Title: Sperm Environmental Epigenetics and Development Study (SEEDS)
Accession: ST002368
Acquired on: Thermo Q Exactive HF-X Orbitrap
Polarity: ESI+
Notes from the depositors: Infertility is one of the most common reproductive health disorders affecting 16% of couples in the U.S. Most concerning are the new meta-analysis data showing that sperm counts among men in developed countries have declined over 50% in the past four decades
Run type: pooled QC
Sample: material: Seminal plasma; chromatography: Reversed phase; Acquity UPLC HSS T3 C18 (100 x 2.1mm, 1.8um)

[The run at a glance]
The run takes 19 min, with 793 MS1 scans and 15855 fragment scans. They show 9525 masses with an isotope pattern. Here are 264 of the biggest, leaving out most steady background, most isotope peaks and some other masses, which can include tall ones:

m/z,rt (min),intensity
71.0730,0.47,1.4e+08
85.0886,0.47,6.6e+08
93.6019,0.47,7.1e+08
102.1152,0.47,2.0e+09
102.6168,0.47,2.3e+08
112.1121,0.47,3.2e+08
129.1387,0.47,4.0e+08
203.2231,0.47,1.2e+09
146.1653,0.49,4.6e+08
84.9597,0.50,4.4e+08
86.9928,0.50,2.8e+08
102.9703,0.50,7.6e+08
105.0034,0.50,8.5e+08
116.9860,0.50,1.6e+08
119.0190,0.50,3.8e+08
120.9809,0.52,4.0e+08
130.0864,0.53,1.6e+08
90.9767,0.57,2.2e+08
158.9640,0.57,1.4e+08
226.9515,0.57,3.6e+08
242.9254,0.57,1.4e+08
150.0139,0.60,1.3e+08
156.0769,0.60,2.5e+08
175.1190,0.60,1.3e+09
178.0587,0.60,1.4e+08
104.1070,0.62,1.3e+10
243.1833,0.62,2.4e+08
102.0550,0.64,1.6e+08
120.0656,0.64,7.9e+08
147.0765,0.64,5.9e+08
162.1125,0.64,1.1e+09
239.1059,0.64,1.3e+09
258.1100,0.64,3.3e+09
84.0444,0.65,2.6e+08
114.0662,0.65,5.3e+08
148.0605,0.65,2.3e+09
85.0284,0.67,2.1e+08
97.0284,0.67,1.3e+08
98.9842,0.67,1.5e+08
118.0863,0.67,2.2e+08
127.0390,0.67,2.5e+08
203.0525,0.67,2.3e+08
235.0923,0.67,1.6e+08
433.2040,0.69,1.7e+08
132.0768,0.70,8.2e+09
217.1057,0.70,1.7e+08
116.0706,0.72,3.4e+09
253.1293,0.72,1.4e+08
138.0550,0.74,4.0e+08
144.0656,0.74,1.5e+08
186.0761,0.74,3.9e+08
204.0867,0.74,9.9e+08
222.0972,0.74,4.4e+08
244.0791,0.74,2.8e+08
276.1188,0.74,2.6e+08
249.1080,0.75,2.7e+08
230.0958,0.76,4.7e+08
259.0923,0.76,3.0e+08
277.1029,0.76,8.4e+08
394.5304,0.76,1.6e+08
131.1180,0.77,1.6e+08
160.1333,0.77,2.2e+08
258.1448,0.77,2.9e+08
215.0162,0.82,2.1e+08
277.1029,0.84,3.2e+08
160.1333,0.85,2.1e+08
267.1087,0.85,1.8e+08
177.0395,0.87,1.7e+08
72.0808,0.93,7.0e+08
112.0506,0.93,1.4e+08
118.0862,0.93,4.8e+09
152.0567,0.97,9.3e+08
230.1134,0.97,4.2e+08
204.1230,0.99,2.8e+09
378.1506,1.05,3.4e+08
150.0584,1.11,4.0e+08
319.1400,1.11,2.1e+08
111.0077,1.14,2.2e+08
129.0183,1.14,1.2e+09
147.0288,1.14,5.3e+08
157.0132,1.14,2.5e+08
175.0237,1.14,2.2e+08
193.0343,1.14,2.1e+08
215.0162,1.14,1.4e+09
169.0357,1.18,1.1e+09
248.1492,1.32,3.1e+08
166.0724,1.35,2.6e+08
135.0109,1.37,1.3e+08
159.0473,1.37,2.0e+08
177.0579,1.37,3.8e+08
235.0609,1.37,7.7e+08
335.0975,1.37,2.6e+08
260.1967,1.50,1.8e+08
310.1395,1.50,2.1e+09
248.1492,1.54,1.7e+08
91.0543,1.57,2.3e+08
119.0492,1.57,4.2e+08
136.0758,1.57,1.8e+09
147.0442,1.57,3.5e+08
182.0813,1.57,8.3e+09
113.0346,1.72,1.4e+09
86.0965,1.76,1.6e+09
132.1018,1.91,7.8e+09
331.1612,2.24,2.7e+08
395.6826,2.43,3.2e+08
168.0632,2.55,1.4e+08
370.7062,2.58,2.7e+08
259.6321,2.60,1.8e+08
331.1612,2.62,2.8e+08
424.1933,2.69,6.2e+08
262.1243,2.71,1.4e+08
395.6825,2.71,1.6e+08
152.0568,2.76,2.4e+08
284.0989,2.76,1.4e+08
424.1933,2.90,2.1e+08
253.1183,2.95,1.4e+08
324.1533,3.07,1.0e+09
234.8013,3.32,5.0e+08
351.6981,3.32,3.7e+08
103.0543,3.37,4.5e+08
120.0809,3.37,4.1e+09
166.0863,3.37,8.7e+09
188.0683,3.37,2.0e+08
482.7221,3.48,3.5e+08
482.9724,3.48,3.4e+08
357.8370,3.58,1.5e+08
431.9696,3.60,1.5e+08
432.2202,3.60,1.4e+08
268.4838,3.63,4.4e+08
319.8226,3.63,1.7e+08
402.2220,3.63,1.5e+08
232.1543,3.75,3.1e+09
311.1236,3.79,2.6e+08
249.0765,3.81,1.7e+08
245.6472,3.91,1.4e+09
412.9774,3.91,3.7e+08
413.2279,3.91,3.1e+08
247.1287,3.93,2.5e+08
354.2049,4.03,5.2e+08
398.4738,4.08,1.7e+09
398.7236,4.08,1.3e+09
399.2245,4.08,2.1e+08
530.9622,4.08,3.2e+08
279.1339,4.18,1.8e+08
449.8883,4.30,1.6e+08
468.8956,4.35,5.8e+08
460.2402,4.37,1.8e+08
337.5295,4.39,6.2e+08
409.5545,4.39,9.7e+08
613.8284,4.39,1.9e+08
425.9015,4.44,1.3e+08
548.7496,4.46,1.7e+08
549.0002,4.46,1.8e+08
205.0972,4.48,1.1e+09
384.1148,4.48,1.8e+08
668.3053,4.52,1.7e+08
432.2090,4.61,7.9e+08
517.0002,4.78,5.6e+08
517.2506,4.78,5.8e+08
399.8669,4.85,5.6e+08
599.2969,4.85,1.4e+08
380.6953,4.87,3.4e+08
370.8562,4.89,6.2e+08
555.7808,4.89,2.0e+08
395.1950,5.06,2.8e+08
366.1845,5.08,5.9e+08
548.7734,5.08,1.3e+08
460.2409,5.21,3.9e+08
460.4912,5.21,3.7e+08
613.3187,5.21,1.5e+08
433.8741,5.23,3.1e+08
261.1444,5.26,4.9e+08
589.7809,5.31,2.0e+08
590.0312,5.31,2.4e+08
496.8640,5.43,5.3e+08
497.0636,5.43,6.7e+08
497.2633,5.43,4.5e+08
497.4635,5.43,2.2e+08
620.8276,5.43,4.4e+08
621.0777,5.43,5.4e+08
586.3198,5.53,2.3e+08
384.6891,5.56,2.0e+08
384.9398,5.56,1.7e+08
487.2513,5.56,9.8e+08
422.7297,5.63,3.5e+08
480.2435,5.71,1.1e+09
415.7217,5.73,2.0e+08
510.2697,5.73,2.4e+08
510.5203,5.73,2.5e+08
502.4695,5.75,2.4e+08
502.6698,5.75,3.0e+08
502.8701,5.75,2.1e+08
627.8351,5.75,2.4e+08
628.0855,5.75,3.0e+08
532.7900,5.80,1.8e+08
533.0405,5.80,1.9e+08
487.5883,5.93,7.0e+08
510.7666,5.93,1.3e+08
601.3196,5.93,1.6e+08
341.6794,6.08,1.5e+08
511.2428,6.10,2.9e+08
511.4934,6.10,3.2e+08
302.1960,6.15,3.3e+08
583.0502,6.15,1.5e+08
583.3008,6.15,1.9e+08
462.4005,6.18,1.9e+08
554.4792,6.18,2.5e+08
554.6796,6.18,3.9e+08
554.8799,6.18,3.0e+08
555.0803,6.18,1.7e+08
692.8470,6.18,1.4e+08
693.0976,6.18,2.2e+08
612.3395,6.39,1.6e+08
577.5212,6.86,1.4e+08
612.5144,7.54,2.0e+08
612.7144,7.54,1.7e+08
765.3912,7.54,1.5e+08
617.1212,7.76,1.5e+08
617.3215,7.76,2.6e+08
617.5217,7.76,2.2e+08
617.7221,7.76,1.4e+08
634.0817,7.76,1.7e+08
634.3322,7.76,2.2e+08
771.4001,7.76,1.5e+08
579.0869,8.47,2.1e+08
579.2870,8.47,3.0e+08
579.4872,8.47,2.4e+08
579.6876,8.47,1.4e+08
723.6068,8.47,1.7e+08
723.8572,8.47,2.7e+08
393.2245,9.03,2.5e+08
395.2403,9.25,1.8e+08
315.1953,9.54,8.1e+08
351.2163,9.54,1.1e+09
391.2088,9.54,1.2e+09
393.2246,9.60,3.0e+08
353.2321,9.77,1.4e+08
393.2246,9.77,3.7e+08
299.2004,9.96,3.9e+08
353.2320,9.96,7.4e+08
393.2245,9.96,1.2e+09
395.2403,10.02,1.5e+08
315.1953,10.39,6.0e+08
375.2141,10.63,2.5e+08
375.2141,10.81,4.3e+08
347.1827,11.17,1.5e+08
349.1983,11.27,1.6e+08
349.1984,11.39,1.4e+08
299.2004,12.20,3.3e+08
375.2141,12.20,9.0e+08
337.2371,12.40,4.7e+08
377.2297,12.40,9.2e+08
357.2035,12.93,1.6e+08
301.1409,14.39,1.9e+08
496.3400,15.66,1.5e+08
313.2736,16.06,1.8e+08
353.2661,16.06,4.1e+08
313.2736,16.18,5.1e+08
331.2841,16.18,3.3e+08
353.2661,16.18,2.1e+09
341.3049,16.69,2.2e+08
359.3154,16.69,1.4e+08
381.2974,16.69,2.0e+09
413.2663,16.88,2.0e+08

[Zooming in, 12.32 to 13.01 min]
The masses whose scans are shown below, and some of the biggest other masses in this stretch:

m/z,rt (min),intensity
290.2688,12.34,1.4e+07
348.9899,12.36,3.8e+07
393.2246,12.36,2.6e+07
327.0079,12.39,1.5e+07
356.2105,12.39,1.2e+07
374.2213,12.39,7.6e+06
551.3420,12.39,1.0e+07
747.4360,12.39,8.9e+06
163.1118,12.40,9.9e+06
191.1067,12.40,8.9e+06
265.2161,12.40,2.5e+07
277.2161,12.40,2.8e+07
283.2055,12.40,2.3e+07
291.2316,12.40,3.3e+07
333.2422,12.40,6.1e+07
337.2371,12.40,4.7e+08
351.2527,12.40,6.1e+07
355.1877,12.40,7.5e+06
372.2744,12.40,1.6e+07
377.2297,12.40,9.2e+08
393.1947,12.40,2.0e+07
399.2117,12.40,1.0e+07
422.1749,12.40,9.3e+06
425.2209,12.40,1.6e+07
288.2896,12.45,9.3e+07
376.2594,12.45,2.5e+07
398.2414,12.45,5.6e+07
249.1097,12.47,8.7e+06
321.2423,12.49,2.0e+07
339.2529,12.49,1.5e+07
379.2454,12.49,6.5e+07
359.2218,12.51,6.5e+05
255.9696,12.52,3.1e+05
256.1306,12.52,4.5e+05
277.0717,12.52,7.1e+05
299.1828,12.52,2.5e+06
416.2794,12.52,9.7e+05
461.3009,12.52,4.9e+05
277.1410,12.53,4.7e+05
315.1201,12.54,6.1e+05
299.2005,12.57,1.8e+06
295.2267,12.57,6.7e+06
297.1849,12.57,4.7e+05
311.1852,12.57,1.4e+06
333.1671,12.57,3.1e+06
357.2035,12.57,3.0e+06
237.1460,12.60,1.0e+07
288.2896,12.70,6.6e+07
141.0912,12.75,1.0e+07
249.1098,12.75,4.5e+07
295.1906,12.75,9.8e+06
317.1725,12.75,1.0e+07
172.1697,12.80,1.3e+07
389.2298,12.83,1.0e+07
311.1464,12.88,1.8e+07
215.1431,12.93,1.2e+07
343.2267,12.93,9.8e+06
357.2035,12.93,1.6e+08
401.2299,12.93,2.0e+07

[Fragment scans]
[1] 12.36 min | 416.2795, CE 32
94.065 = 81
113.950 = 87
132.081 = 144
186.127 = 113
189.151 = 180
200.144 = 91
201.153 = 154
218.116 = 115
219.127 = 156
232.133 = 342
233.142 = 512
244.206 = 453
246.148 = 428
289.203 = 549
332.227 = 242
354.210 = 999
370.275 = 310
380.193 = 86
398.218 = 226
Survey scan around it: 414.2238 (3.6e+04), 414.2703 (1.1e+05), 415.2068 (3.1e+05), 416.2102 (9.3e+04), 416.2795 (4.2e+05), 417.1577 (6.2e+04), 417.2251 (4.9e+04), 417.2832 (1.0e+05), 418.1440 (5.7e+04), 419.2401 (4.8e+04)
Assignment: Composition C25H38NO4+; not identified further. This scan alone may not settle the call.

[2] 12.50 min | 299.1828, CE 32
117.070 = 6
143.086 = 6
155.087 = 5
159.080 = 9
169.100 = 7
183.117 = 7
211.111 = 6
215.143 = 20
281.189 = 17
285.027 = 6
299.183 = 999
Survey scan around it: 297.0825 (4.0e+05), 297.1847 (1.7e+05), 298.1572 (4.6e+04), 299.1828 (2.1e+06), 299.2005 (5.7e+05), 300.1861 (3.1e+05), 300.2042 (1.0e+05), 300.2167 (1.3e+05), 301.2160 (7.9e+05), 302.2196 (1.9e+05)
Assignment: Ion formula probably C20H25O2+. What was isolated is the M+2 isotope of that ion. (p = 0.53)

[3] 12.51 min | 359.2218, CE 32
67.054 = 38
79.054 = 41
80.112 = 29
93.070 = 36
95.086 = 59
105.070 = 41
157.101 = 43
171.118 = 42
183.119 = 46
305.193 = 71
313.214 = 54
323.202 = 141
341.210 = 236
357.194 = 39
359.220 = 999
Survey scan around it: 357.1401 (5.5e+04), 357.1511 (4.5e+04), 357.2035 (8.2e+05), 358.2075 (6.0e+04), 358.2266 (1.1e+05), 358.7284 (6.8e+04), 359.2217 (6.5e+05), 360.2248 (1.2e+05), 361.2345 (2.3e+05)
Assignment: Tentatively Canrenoic acid, CC12CCC(=O)C=C1C=CC1C2CCC2(C)C1CCC2(O)CCC(=O)O or a related isomer (C22H30O4, [M+H]+). (p = 0.60).
Structure candidates for C22H30O4 [M+H]+, most likely first:
- 0.22 Canrenoic acid, CC12CCC(=O)C=C1C=CC1C2CCC2(C)C1CCC2(O)CCC(=O)O
- 0.04 CC12CCC(=O)CC1C(=O)CC1C2CCC2(C)C1CCC21CCC(=O)O1
- 0.74 none of these
Annotated peaks:
- 67.054 = C5H7+
- 79.054 = C6H7+
- 93.070 = C7H9+
- 95.086 = C7H11+
- 105.070 = C8H9+
- 157.101 = C12H13+
- 171.118 = C13H15+
- 341.210 = C22H29O3+ (loss of H2O)
- 359.220 = C22H31O4+ precursor

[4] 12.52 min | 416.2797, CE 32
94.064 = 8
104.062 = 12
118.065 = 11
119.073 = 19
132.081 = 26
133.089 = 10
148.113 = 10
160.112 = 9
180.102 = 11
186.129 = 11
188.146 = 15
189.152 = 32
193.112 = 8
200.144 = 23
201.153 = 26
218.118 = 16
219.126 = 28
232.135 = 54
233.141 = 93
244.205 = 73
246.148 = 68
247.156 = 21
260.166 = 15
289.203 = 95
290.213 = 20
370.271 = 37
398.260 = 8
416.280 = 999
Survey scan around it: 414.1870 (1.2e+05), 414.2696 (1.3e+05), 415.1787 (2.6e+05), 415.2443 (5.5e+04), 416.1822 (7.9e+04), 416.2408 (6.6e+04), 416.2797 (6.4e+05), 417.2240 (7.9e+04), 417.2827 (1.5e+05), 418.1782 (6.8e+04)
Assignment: Composition C25H38NO4+; not identified further. (p = 0.98).
Annotated peaks:
- 94.064 = C6H8N+
- 104.062 = C8H8+•
- 118.065 = C8H8N+
- 119.073 = C8H9N+•
- 132.081 = C9H10N+
- 133.089 = C9H11N+•
- 148.113 = C10H14N+
- 160.112 = C11H14N+
- 180.102 = C10H14NO2+
- 186.129 = C13H16N+
- 189.152 = C13H19N+•
- 200.144 = C14H18N+
- 218.118 = C13H16NO2+
- 219.126 = C13H17NO2+•
- 233.141 = C14H19NO2+•
- 247.156 = C15H21NO2+•
- 289.203 = C18H27NO2+•
- 290.213 = C18H28NO2+
- 416.280 = C25H38NO4+ precursor

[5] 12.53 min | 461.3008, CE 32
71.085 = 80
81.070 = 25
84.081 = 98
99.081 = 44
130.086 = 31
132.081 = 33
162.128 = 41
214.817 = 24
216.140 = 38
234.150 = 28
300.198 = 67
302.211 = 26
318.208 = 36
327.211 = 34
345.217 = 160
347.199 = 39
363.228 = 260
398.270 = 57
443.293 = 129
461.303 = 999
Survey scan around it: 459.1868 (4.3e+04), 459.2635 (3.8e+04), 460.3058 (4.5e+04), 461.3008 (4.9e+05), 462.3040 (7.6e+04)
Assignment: Ion formula probably C26H41N2O5+. (p = 0.63).
Annotated peaks:
- 71.085 = C5H11+
- 81.070 = C6H9+
- 84.081 = C5H10N+
- 99.081 = C6H11O+
- 130.086 = C6H12NO2+
- 132.081 = C9H10N+
- 162.128 = C11H16N+
- 302.211 = C19H28NO2+
- 327.211 = C25H27+
- 345.217 = C20H29N2O3+
- 363.228 = C20H31N2O4+ (loss of C6H10O)
- 398.270 = C25H36NO3+ (loss of CH5NO2)
- 461.303 = C26H41N2O5+ precursor

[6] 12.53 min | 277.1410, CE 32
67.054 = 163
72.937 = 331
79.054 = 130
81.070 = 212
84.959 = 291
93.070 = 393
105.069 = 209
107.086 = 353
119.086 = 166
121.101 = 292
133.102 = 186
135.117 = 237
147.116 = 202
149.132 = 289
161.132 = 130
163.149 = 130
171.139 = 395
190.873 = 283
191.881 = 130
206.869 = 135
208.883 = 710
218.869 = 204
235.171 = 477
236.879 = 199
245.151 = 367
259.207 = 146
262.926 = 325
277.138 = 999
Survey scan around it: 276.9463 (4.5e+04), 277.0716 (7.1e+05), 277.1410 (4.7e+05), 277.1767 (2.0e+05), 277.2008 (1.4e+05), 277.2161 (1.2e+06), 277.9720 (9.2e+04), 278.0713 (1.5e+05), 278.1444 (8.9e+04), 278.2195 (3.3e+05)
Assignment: Small ions: 161.132 C12H17+, 149.132 C11H17+, 135.117 C10H15+, 121.101 C9H13+, 119.086 C9H11+, 107.086 C8H11+, 93.070 C7H9+, 81.070 C6H9+, 79.054 C6H7+, 67.054 C5H7+. No formula scored well. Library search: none. The spectrum may be mixed.

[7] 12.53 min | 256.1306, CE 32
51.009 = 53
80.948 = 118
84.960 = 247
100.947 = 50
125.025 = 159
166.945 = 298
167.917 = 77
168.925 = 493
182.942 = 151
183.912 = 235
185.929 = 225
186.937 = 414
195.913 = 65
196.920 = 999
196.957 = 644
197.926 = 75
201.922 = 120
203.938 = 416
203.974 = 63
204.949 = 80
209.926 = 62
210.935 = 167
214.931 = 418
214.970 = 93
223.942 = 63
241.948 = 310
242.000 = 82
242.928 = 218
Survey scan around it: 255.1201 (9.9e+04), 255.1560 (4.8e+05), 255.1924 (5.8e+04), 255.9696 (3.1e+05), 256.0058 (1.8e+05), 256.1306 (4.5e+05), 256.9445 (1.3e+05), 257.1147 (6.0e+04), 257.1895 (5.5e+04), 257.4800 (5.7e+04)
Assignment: Reads as inorganic or metal-containing ion. (p = 0.80) The spectrum may be mixed.

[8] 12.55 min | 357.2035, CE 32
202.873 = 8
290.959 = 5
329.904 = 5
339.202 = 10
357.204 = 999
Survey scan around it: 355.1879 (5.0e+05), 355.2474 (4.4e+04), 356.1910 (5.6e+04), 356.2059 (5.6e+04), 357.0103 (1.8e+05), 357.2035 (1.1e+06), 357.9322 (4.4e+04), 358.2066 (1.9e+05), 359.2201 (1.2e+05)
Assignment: Ion formula probably C20H30NaO4+. This scan alone may not settle the call.

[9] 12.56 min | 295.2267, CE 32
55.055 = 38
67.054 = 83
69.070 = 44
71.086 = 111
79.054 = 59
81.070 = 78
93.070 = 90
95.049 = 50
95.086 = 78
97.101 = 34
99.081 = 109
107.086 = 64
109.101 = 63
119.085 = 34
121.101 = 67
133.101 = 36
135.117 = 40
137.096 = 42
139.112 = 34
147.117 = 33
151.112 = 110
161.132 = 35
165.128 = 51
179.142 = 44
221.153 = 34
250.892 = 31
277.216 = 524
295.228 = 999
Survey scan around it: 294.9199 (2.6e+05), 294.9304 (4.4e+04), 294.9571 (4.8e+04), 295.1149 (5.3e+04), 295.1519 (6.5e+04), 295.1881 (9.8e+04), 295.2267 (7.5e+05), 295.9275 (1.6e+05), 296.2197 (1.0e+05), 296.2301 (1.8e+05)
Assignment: Composition C18H31O3+; not identified further. (p = 1.00). Likely class: Fatty Acyls.
Annotated peaks:
- 55.055 = C4H7+
- 67.054 = C5H7+
- 69.070 = C5H9+
- 71.086 = C5H11+
- 79.054 = C6H7+
- 81.070 = C6H9+
- 93.070 = C7H9+
- 95.049 = C6H7O+
- 95.086 = C7H11+
- 97.101 = C7H13+
- 99.081 = C6H11O+
- 107.086 = C8H11+
- 109.101 = C8H13+
- 119.085 = C9H11+
- 121.101 = C9H13+
- 133.101 = C10H13+
- 135.117 = C10H15+
- 137.096 = C9H13O+
- 139.112 = C9H15O+
- 147.117 = C11H15+
- 151.112 = C10H15O+
- 161.132 = C12H17+
- 165.128 = C11H17O+
- 179.142 = C12H19O+
- 221.153 = C14H21O2+ (loss of C4H10O)
- 277.216 = C18H29O2+ (loss of H2O)
- 295.228 = C18H31O3+ precursor

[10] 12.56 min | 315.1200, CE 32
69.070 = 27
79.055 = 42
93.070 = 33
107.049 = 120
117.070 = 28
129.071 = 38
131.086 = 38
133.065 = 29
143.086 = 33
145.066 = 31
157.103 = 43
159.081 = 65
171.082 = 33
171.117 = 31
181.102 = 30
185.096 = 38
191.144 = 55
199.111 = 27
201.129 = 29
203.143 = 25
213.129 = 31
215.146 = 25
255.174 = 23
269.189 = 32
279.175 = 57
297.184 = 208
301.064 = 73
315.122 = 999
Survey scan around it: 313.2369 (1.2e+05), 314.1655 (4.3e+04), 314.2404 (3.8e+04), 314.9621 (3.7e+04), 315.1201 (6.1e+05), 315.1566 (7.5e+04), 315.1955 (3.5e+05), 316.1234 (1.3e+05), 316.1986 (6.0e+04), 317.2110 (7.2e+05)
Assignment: Small ions: 171.117 C13H15+, 131.086 C10H11+, 117.070 C9H9+, 107.049 C7H7O+, 93.070 C7H9+, 79.055 C6H7+, 69.070 C5H9+. No formula scored well. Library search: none.

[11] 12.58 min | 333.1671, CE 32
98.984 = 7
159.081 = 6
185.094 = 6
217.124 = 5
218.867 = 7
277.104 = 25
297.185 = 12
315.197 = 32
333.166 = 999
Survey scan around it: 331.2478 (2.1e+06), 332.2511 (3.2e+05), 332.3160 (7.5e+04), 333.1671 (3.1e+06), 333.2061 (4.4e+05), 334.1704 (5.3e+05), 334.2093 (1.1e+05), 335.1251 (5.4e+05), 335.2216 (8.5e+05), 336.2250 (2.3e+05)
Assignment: Ion formula probably C17H26NaO5+.

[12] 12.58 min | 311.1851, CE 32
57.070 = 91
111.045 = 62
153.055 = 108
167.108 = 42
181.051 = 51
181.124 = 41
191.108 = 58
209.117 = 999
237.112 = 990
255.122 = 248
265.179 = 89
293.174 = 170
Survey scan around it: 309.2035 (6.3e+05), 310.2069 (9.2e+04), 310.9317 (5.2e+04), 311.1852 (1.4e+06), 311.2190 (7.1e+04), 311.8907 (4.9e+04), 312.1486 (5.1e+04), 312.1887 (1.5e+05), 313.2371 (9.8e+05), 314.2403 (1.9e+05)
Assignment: Likely formula C17H26O5 ([M+H]+, ion C17H27O5+). (p = 0.82).
Annotated peaks:
- 57.070 = C4H9+
- 111.045 = C6H7O2+
- 153.055 = C8H9O3+
- 209.117 = C12H17O3+
- 237.112 = C13H17O4+ (loss of C4H10O)
- 255.122 = C13H19O5+ (loss of C4H8)
- 293.174 = C17H25O4+ (loss of H2O)

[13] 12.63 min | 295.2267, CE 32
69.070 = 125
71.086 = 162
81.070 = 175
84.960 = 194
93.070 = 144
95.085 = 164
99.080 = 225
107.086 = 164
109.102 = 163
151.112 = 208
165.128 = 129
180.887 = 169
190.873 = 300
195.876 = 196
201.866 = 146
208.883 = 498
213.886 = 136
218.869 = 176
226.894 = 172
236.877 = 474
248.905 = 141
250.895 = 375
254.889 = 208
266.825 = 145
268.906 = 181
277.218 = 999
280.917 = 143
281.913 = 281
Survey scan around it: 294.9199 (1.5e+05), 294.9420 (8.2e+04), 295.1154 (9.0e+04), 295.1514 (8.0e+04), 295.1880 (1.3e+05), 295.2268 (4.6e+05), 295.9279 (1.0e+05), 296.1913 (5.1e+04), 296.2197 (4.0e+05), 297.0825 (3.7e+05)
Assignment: Small ions: 151.112 C10H15O+, 109.102 C8H13+, 107.086 C8H11+, 99.080 C6H11O+, 95.085 C7H11+, 93.070 C7H9+, 81.070 C6H9+, 71.086 C5H11+, 69.070 C5H9+. No formula scored well. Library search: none. The spectrum may be mixed.

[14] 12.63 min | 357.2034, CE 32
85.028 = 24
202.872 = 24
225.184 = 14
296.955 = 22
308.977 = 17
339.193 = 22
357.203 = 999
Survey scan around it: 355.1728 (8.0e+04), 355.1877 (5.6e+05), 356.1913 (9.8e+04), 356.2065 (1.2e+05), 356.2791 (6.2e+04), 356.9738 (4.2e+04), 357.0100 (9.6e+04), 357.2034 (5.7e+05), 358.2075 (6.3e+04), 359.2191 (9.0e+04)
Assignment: Ion formula probably C20H30NaO4+. This scan alone may not settle the call.

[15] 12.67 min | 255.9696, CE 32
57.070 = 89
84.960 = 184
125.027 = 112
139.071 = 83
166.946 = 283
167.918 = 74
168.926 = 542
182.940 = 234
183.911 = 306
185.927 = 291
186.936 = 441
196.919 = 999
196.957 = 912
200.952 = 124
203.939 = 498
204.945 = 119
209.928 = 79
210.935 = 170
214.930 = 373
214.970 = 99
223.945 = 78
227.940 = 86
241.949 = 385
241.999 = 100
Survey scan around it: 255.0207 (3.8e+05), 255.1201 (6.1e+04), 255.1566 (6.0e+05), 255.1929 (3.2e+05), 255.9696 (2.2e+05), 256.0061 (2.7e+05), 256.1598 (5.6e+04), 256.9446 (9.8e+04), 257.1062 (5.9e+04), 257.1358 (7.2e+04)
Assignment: Reads as inorganic or metal-containing ion. (p = 0.80) The spectrum may be mixed.

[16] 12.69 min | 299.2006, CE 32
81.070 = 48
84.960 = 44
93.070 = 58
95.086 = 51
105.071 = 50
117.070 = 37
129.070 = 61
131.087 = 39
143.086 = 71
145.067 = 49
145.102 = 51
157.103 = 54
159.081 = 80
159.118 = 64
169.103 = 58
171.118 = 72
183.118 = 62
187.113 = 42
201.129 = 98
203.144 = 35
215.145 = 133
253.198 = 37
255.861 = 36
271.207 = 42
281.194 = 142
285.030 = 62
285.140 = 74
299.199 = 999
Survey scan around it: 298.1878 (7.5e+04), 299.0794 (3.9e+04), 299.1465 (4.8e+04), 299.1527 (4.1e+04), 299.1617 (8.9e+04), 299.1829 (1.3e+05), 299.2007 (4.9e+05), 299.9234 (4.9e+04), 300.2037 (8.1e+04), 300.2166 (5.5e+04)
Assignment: Composition C20H27O2+; not identified further. This scan alone may not settle the call.

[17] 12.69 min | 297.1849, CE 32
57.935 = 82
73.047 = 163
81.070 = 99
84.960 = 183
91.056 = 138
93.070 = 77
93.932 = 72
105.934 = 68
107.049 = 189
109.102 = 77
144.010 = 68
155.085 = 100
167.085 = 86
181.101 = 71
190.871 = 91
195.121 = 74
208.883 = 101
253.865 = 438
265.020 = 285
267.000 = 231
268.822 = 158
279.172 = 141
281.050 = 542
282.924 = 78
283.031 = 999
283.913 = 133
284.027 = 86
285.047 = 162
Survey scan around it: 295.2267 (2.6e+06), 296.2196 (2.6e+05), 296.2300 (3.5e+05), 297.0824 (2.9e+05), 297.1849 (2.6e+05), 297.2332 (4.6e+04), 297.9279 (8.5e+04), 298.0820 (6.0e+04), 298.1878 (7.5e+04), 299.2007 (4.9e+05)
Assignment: Small ions: 155.085 C12H11+, 109.102 C8H13+, 107.049 C7H7O+, 93.070 C7H9+, 81.070 C6H9+. No formula scored well. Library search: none. The spectrum may be mixed.

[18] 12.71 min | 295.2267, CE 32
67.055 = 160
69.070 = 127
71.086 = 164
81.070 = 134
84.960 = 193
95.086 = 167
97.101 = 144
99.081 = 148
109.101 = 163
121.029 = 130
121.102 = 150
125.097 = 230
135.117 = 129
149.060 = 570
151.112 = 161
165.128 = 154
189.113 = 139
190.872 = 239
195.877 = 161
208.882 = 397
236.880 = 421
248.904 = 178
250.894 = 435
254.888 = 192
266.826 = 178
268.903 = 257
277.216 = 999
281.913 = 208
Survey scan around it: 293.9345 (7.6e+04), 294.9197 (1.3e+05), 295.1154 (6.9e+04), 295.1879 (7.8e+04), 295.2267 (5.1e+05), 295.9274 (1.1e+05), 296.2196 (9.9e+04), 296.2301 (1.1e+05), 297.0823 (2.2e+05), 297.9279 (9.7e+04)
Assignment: Neutral losses: H2O to 277.216. Small ions: 165.128 C11H17O+, 151.112 C10H15O+, 135.117 C10H15+, 121.102 C9H13+, 109.101 C8H13+, 99.081 C6H11O+, 97.101 C7H13+, 95.086 C7H11+, 81.070 C6H9+, 71.086 C5H11+, 69.070 C5H9+, 67.055 C5H7+. No formula scored well. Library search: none.

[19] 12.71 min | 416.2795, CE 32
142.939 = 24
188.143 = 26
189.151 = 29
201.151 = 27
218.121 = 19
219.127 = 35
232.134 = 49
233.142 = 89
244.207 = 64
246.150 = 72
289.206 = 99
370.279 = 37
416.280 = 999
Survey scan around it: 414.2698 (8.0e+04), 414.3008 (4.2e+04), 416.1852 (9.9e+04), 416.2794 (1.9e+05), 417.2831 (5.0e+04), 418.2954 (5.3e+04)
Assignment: Composition C25H38NO4+; not identified further. (p = 0.98).
Annotated peaks:
- 188.143 = C13H18N+
- 189.151 = C13H19N+•
- 201.151 = C14H19N+•
- 232.134 = C14H18NO2+
- 233.142 = C14H19NO2+•
- 244.207 = C17H26N+
- 246.150 = C15H20NO2+
- 416.280 = C25H38NO4+ precursor

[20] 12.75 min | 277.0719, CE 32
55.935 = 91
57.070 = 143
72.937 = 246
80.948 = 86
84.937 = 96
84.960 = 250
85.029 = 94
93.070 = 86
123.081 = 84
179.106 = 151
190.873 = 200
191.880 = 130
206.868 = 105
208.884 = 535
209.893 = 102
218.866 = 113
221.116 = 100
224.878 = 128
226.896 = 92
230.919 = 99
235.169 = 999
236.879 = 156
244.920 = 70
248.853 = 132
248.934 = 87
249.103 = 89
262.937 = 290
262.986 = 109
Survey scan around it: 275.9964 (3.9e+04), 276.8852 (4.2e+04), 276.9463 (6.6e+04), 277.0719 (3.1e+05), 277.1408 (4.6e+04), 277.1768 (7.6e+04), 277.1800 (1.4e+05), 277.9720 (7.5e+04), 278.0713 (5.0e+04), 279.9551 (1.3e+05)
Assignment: Reads as inorganic or metal-containing ion. (p = 0.80) The spectrum may be mixed.

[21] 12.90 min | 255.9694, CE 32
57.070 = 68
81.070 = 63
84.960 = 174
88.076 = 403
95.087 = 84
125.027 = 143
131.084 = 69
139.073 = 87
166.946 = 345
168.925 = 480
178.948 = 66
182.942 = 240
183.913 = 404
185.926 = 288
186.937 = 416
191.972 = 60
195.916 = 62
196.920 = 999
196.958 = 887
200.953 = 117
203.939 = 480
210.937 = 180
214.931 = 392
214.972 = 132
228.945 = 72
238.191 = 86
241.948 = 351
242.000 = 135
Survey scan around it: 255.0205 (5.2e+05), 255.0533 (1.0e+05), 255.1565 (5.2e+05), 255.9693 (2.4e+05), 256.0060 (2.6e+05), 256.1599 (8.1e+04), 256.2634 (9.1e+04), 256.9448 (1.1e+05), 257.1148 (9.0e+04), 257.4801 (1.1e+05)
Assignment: Reads as inorganic or metal-containing ion. (p = 0.80) The spectrum may be mixed.

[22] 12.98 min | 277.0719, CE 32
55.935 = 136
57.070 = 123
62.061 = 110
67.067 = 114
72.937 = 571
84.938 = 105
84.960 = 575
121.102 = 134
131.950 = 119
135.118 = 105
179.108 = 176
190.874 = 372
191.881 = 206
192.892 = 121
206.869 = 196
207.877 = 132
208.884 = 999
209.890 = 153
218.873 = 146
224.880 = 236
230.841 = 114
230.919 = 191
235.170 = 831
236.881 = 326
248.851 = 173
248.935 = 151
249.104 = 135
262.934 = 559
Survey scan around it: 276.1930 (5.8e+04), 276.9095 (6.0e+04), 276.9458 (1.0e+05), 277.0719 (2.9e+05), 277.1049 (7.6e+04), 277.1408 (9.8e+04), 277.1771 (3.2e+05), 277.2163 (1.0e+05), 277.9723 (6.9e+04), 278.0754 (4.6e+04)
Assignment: Reads as inorganic or metal-containing ion. (p = 0.80) The spectrum may be mixed.

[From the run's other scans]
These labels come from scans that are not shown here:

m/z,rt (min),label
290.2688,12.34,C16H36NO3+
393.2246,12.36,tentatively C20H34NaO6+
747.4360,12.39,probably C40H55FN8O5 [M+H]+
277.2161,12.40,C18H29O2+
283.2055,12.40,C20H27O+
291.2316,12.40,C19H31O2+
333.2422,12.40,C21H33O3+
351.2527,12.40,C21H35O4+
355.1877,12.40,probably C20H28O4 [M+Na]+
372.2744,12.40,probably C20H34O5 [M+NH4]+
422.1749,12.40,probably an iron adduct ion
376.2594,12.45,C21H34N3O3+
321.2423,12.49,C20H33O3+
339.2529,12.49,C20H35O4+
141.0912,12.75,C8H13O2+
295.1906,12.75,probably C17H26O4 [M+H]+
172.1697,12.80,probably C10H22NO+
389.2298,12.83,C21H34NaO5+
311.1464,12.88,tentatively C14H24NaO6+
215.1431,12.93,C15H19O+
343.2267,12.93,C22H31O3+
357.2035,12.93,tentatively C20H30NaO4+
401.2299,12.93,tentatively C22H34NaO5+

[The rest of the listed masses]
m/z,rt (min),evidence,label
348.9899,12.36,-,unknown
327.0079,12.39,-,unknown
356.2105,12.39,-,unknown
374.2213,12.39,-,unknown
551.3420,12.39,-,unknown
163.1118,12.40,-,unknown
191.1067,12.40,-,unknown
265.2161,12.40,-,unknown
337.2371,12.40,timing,probably [M+H-H2O]+ of the molecule that gives 372.2744 (C20H34O5)
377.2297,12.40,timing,probably [M+Na]+ of the molecule that gives 372.2744 (C20H34O5)
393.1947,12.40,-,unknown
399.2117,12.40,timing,probably [M+2Na-H]+ of the molecule that gives 372.2744 (C20H34O5)
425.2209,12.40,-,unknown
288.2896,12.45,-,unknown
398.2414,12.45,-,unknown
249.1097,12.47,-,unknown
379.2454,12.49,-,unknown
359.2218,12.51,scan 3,"tentatively Canrenoic acid or an isomer, C22H30O4 [M+H]+"
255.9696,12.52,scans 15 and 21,probably an inorganic or metal-containing ion
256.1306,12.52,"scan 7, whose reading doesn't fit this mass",unknown
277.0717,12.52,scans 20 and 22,probably an inorganic or metal-containing ion
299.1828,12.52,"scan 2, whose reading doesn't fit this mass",unknown
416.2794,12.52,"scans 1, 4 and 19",probably C25H38NO4+
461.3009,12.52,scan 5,tentatively C26H41N2O5+
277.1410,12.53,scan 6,unknown
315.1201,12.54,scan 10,unknown
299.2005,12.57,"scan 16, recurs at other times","probably C20H27O2+ (perhaps background, or a peak's tail)"
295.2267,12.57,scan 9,C18H31O3+
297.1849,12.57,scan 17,unknown
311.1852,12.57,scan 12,probably C17H26O5 [M+H]+
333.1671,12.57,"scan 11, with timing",probably [M+Na]+ of the molecule that gives 311.1852 (C17H26O5)
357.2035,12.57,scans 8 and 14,tentatively C20H30NaO4+
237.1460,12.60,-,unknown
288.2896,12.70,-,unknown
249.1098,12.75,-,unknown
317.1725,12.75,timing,probably [M+Na]+ of the molecule that gives 295.1906 (C17H26O4)

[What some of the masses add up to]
- At 12.40 min, 4 masses probably come from one molecule, C20H34O5: 372.2744 [M+NH4]+, 377.2297 [M+Na]+, 337.2371 [M+H-H2O]+ and 399.2117 [M+2Na-H]+.
- At 12.57 min, 2 masses probably come from one molecule, C17H26O5: 311.1852 [M+H]+ and 333.1671 [M+Na]+.
- At 12.75 min, 2 masses probably come from one molecule, C17H26O4: 295.1906 [M+H]+ and 317.1725 [M+Na]+.